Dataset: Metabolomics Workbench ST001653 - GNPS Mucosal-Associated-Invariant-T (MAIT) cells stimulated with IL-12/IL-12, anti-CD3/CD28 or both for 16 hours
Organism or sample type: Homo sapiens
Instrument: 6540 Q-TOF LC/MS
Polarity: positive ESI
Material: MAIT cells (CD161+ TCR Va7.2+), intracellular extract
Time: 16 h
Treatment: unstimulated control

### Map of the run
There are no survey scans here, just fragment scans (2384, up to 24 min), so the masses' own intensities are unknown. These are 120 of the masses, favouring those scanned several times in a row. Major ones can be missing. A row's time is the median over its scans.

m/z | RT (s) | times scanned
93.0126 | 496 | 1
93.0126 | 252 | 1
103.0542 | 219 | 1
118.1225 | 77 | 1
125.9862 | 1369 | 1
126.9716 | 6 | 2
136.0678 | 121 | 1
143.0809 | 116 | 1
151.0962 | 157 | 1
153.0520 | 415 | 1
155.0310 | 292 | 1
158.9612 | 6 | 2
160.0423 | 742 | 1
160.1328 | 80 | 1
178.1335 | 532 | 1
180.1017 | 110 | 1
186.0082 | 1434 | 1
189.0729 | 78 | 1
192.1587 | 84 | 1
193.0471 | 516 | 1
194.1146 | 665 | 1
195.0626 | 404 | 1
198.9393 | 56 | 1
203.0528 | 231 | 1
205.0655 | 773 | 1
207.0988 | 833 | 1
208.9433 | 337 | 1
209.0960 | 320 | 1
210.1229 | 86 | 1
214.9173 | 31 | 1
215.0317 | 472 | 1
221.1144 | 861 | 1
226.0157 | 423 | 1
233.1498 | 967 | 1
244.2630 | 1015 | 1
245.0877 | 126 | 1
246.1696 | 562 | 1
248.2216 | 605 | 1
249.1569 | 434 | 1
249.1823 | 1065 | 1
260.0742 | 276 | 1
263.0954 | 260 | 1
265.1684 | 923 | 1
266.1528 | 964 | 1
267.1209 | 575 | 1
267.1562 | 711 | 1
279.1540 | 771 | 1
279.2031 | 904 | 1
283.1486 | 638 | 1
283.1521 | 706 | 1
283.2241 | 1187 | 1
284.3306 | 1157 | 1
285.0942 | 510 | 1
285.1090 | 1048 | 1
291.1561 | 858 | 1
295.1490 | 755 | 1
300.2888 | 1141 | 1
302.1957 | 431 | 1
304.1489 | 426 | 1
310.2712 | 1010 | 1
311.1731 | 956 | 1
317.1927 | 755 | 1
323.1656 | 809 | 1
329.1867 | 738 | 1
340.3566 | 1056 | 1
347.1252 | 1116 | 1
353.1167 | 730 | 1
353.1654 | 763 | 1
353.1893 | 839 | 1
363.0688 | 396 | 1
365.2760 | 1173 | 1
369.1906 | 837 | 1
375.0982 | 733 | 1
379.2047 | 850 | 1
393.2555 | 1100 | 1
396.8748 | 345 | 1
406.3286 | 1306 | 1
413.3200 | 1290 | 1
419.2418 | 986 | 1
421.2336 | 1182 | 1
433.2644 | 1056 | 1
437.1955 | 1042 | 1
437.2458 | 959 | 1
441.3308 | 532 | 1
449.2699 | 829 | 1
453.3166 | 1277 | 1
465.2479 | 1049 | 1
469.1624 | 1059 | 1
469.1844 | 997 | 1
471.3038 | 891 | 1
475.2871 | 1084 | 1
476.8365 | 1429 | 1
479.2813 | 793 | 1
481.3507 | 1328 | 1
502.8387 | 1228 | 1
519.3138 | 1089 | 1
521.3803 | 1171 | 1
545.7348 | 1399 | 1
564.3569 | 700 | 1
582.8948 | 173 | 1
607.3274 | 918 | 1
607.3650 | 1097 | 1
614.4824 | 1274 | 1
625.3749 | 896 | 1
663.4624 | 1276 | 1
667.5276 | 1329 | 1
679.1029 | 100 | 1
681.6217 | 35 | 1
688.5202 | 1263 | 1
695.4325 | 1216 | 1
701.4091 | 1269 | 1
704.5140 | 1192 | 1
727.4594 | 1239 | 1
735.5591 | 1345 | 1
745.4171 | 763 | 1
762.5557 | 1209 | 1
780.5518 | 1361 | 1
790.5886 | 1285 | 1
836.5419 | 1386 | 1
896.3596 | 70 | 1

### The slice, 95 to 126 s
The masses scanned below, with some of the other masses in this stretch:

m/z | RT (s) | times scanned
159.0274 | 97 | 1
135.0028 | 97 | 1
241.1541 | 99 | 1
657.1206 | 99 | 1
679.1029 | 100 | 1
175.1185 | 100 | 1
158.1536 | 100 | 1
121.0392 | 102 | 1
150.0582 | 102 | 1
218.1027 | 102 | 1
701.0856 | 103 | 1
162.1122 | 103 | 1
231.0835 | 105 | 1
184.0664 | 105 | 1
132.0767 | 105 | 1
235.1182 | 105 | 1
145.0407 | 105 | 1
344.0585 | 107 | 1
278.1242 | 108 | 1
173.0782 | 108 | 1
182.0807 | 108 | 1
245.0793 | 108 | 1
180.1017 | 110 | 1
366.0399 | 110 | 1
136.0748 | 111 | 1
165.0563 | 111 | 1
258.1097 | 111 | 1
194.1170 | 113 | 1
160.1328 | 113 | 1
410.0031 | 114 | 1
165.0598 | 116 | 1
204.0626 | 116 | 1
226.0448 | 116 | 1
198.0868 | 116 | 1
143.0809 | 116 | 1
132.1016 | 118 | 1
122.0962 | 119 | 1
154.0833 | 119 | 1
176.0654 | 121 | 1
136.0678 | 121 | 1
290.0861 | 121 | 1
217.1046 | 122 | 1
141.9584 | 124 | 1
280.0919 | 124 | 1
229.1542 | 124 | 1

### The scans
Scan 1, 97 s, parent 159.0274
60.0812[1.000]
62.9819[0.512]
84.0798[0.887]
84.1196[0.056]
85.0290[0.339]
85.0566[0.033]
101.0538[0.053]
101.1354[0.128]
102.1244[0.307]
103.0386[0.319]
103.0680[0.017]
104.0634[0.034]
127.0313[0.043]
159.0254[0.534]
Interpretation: Small ions: 103.0386 C4H7O3+, 85.0290 C4H5O2+. No confident formula. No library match.

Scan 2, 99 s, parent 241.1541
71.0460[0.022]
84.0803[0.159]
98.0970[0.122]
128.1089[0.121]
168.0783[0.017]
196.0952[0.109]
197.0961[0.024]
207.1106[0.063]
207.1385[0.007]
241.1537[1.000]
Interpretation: Ion formula probably C12H21N2O3+. This scan alone may not settle the call.

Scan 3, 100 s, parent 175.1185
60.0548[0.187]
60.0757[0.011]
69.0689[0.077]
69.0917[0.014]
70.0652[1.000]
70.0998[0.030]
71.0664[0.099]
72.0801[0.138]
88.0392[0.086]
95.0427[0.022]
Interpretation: [M+H]+ of C6H14N4O2, probably Arginine, NC(N)=NCCCC(N)C(=O)O. Likely class: Carboxylic acids and derivatives.
Assigned peaks:
  m/z 70.0652 C4H8N+
  m/z 72.0801 C4H10N+
  m/z 88.0392 C3H6NO2+ loss of C3H9N3
Ranked candidates for C6H14N4O2 [M+H]+:
  72% Arginine, NC(N)=NCCCC(N)C(=O)O
  28% other

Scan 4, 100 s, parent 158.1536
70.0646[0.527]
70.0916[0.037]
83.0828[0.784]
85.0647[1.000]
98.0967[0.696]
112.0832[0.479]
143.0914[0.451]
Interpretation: Ion C9H20NO+, likely [M+H]+ of C9H19NO; structure open.
Assigned peaks:
  m/z 70.0646 C4H8N+ loss of C5H12O
  m/z 85.0647 C5H9O+ loss of C4H11N
  m/z 98.0967 C6H12N+ loss of C3H8O
Ranked candidates for C9H19NO [M+H]+:
  16% 5-(diethylamino)pentan-2-one, CCN(CC)CCCC(C)=O
  3% 1-methyl-2-propylpiperidin-4-ol, CCCC1CC(O)CCN1C (in silico)
  81% other

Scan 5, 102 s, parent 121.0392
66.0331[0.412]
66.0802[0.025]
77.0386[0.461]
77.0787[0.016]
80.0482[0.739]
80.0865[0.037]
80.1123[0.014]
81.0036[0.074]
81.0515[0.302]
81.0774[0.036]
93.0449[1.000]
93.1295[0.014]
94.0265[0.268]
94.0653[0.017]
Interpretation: Ion C6H5N2O+, likely [M+H]+ of C6H4N2O; structure open.

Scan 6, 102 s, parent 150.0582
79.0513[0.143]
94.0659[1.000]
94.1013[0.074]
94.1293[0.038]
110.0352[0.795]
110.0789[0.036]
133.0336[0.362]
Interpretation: Ion formula C5H12NO2S+; adduct and structure open. This scan alone may not settle the call. Some main peaks are unassigned, so the spectrum may be mixed.

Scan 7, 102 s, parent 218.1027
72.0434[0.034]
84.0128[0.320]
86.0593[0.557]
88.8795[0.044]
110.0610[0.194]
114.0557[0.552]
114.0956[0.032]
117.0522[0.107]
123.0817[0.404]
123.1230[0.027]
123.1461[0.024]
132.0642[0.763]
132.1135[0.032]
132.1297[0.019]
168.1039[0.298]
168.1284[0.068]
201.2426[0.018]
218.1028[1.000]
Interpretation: Ion formula probably C9H16NO5+.

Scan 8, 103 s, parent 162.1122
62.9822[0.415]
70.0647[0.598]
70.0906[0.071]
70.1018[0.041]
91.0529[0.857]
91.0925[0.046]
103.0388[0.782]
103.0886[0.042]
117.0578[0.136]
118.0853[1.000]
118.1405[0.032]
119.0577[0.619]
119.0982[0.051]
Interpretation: Ion formula C7H16NO3+; adduct and structure open.
Assigned peaks:
  m/z 70.0647 C4H8N+ loss of C3H8O3
  m/z 103.0388 C4H7O3+ loss of C3H9N
  m/z 118.0853 C5H12NO2+ loss of C2H4O

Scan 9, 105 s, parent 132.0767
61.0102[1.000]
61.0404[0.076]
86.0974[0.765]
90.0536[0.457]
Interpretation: Ion C4H10N3O2+, likely [M+H]+ of C4H9N3O2; structure open. Some main peaks are unassigned, so the spectrum may be mixed.

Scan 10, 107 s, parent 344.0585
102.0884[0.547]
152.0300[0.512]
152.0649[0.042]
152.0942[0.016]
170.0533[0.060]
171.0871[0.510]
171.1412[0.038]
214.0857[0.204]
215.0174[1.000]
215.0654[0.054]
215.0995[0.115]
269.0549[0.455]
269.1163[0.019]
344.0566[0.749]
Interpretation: Ion formula probably C11H15NNaO10+. This scan alone may not settle the call.

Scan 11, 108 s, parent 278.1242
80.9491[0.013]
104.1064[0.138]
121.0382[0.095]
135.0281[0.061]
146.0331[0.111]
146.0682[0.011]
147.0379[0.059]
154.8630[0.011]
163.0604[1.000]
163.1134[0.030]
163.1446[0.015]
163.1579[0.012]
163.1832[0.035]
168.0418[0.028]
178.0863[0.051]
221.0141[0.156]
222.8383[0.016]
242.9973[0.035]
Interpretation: [M+H]+ of C12H15N5O3, probably Queuine, Nc1nc2[nH]cc(CNC3C=CC(O)C3O)c2c(=O)[nH]1.
Assigned peaks:
  m/z 163.0604 C7H7N4O+ from *Cc1c[nH]c2nc(N)[nH]c(=O)c12
  m/z 178.0863 C10H12NO2+
Ranked candidates for C12H15N5O3 [M+H]+:
  75% Queuine, Nc1nc2[nH]cc(CNC3C=CC(O)C3O)c2c(=O)[nH]1
  25% other

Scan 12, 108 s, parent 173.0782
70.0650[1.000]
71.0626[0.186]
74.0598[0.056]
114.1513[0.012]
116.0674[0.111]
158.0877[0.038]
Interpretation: Small ions: 70.0650 C4H8N+. No confident formula. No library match.

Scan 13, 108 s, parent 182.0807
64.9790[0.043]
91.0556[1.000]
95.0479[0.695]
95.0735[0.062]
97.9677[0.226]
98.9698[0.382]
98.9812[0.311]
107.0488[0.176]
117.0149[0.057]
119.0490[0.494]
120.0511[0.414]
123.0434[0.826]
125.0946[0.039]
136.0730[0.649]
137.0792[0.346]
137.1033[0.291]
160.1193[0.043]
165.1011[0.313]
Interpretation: Ion formula C9H12NO3+; adduct and structure open. This scan alone may not settle the call.

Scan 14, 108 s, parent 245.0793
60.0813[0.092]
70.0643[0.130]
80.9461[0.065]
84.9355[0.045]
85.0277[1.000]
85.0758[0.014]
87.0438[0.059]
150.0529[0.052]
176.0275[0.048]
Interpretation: Small ions: 87.0438 C4H7O2+, 85.0277 C4H5O2+, 70.0643 C4H8N+, 60.0813 C3H10N+. No confident formula. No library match.

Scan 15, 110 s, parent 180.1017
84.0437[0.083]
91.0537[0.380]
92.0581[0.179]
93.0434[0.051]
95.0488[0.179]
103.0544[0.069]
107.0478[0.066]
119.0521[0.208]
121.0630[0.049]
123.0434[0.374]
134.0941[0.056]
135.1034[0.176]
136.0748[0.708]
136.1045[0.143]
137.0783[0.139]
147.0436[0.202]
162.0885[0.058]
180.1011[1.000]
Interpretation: Ion C10H14NO2+, likely [M+H]+ of C10H13NO2; structure open.
Assigned peaks:
  m/z 84.0437 C4H6NO+ loss of C6H8O
  m/z 91.0537 C7H7+ loss of C3H7NO2
  m/z 95.0488 C6H7O+ loss of C4H7NO
  m/z 103.0544 C8H7+ loss of C2H7NO2
  m/z 123.0434 C7H7O2+ loss of C3H7N
  m/z 135.1034 C9H13N+•
  m/z 136.0748 C8H10NO+ loss of C2H4O
  m/z 180.1011 C10H14NO2+ precursor

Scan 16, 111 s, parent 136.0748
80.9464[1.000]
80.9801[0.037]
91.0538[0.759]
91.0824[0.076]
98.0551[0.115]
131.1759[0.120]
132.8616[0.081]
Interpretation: Ion formula C8H10NO+; adduct and structure open. This scan alone may not settle the call. Some main peaks are unassigned, so the spectrum may be mixed.

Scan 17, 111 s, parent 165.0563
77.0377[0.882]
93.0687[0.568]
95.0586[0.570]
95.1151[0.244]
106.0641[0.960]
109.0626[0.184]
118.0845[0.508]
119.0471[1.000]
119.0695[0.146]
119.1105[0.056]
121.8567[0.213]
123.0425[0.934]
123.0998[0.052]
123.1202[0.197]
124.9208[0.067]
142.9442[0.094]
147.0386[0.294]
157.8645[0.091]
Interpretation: Small ions: 119.0695 C5H11O3+. No confident formula. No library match.

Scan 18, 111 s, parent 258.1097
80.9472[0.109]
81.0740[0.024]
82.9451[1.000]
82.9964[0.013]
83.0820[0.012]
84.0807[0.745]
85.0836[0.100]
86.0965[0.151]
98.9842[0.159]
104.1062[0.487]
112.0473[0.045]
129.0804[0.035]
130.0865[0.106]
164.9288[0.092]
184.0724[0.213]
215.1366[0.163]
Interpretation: Ion formula C8H21NO6P+; adduct and structure open. Likely class: Glycerophospholipids.
Assigned peaks:
  m/z 84.0807 C5H10N+
  m/z 86.0965 C5H12N+
  m/z 98.9842 H4O4P+
  m/z 104.1062 C5H14NO+
  m/z 130.0865 C6H12NO2+
  m/z 184.0724 C5H15NO4P+ loss of C3H6O2

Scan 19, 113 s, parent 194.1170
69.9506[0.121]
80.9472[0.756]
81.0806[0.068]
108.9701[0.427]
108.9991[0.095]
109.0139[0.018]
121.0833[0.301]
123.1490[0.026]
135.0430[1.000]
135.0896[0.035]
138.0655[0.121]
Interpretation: Ion formula probably C11H16NO2+. Some main peaks are unassigned, so the spectrum may be mixed.

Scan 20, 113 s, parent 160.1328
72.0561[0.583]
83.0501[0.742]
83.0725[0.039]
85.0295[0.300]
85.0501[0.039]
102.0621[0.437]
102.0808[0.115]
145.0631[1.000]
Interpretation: Ion formula C8H18NO2+; adduct and structure open.

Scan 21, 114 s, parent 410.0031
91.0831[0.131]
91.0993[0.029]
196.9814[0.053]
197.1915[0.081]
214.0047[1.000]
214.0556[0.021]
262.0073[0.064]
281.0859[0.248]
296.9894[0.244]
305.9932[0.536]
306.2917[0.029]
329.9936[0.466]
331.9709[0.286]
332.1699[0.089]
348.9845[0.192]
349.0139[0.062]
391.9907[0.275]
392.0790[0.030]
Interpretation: Ranked ion formulas (unconfirmed): C17H10NNaO8P+, score 0.33. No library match.

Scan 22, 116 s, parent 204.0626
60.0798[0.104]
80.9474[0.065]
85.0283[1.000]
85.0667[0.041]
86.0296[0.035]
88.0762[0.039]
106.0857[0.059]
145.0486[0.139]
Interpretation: Small ions: 106.0857 C4H12NO2+, 85.0283 C4H5O2+. No confident formula. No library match.

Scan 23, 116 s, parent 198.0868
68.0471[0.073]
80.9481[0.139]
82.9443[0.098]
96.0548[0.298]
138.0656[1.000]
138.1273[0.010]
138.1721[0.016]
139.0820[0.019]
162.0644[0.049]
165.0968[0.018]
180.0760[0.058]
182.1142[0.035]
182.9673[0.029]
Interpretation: Ion C8H12N3O3+, likely [M+H]+ of C8H11N3O3; structure open. This scan alone may not settle the call.
Assigned peaks:
  m/z 96.0548 C4H6N3+
  m/z 138.0656 C6H8N3O+ loss of C2H4O2
  m/z 180.0760 C8H10N3O2+ loss of H2O

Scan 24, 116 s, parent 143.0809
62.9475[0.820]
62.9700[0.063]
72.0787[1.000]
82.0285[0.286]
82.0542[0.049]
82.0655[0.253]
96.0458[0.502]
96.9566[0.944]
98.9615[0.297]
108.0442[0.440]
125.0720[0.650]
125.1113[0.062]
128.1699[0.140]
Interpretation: Ion formula probably C6H11N2O2+. This scan alone may not settle the call. Some main peaks are unassigned, so the spectrum may be mixed.

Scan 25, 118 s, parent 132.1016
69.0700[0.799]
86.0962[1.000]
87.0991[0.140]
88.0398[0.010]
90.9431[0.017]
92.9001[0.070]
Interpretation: [M+H]+ of C6H13NO2; probably Isoleucine, CCC(C)C(N)C(=O)O or a near isomer. Likely class: Carboxylic acids and derivatives.
Assigned peaks:
  m/z 69.0700 C5H9+ loss of CH5NO2
  m/z 86.0962 C5H12N+ loss of CH2O2

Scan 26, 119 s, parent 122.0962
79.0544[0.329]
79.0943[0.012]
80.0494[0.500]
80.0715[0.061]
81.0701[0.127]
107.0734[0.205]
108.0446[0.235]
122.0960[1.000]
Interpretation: Ion C8H12N+, likely [M+H]+ of C8H11N; structure open.
Assigned peaks:
  m/z 79.0544 C6H7+ loss of C2H5N
  m/z 80.0494 C5H6N+ loss of C3H6
  m/z 81.0701 C6H9+ loss of C2H3N
  m/z 107.0734 C7H9N+•
  m/z 122.0960 C8H12N+ precursor
Ranked candidates for C8H11N [M+H]+:
  49% 2,4,6-Trimethylpyridine, Cc1cc(C)nc(C)c1
  51% other

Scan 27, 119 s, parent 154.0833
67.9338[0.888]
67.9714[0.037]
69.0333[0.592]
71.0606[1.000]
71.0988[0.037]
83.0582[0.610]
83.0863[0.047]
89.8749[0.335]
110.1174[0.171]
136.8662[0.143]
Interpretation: Appears at about the same time as scan 25, and together they fit one molecule, C6H13NO2, as [M+H]+ there and [M+Na]+ here. The ion is then C6H13NNaO2+.

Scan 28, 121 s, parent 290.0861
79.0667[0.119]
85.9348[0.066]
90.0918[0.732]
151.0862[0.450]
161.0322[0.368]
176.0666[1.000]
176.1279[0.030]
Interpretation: Small ions: 90.0918 C4H12NO+. No confident formula. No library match.

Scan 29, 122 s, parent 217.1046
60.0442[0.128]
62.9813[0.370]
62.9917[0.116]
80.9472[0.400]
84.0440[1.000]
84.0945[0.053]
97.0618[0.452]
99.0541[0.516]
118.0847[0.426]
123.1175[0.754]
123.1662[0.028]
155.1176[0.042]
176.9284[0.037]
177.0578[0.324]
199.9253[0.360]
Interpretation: Small ions: 84.0440 C4H6NO+, 60.0442 C2H6NO+. No confident formula. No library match.

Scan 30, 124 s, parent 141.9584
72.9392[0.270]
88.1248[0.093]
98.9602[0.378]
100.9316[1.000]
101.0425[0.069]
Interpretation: Likely inorganic or metal-containing ion.

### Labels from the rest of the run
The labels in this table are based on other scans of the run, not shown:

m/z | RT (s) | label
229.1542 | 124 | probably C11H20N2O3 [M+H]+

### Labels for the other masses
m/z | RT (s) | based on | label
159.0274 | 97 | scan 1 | no label
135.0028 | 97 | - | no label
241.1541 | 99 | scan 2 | tentatively C12H21N2O3+
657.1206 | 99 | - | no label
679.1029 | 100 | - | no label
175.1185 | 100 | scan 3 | likely Arginine, C6H14N4O2 [M+H]+
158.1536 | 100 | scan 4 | probably C9H19NO [M+H]+
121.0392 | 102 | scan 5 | probably C6H4N2O [M+H]+
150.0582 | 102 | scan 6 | probably C5H12NO2S+ (the spectrum may be mixed)
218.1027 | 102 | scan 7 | tentatively C9H16NO5+
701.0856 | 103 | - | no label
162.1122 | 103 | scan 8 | C7H16NO3+
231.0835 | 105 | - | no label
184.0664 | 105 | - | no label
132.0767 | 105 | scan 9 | probably C4H9N3O2 [M+H]+ (the spectrum may be mixed)
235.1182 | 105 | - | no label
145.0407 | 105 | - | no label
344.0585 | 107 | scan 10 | tentatively C11H15NNaO10+
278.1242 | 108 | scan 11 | likely Queuine, C12H15N5O3 [M+H]+
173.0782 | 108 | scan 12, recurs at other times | no label (perhaps background, or a peak's tail)
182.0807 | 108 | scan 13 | probably C9H12NO3+
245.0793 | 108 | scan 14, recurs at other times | no label (perhaps background, or a peak's tail)
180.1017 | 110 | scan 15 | probably C10H13NO2 [M+H]+
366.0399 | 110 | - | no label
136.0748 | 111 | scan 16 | probably C8H10NO+ (the spectrum may be mixed)
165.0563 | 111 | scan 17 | no label
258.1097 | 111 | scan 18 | C8H21NO6P+
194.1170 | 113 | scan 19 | tentatively C11H16NO2+ (the spectrum may be mixed)
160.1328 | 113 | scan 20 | probably C8H18NO2+
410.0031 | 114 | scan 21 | no label
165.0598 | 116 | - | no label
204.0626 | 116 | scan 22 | no label
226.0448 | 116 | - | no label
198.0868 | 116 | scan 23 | probably C8H11N3O3 [M+H]+
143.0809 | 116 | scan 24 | tentatively C6H11N2O2+ (the spectrum may be mixed)
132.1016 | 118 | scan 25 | likely Isoleucine or an isomer, C6H13NO2 [M+H]+
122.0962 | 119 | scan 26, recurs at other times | probably C8H11N [M+H]+ (perhaps background, or a peak's tail)
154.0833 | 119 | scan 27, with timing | probably [M+Na]+ of the molecule that gives 132.1016 (likely Isoleucine or an isomer)
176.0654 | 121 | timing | probably [M+2Na-H]+ of the molecule that gives 132.1016 (likely Isoleucine or an isomer)
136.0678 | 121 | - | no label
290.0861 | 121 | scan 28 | no label
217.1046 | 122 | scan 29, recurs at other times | no label (perhaps background, or a peak's tail)
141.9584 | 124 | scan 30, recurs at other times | probably an inorganic or metal-containing ion (perhaps background, or a peak's tail)
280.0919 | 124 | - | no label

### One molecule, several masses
- At 118 s, 3 masses probably come from one molecule, likely Isoleucine or an isomer (C6H13NO2): 132.1016 [M+H]+, 154.0833 [M+Na]+ and 176.0654 [M+2Na-H]+.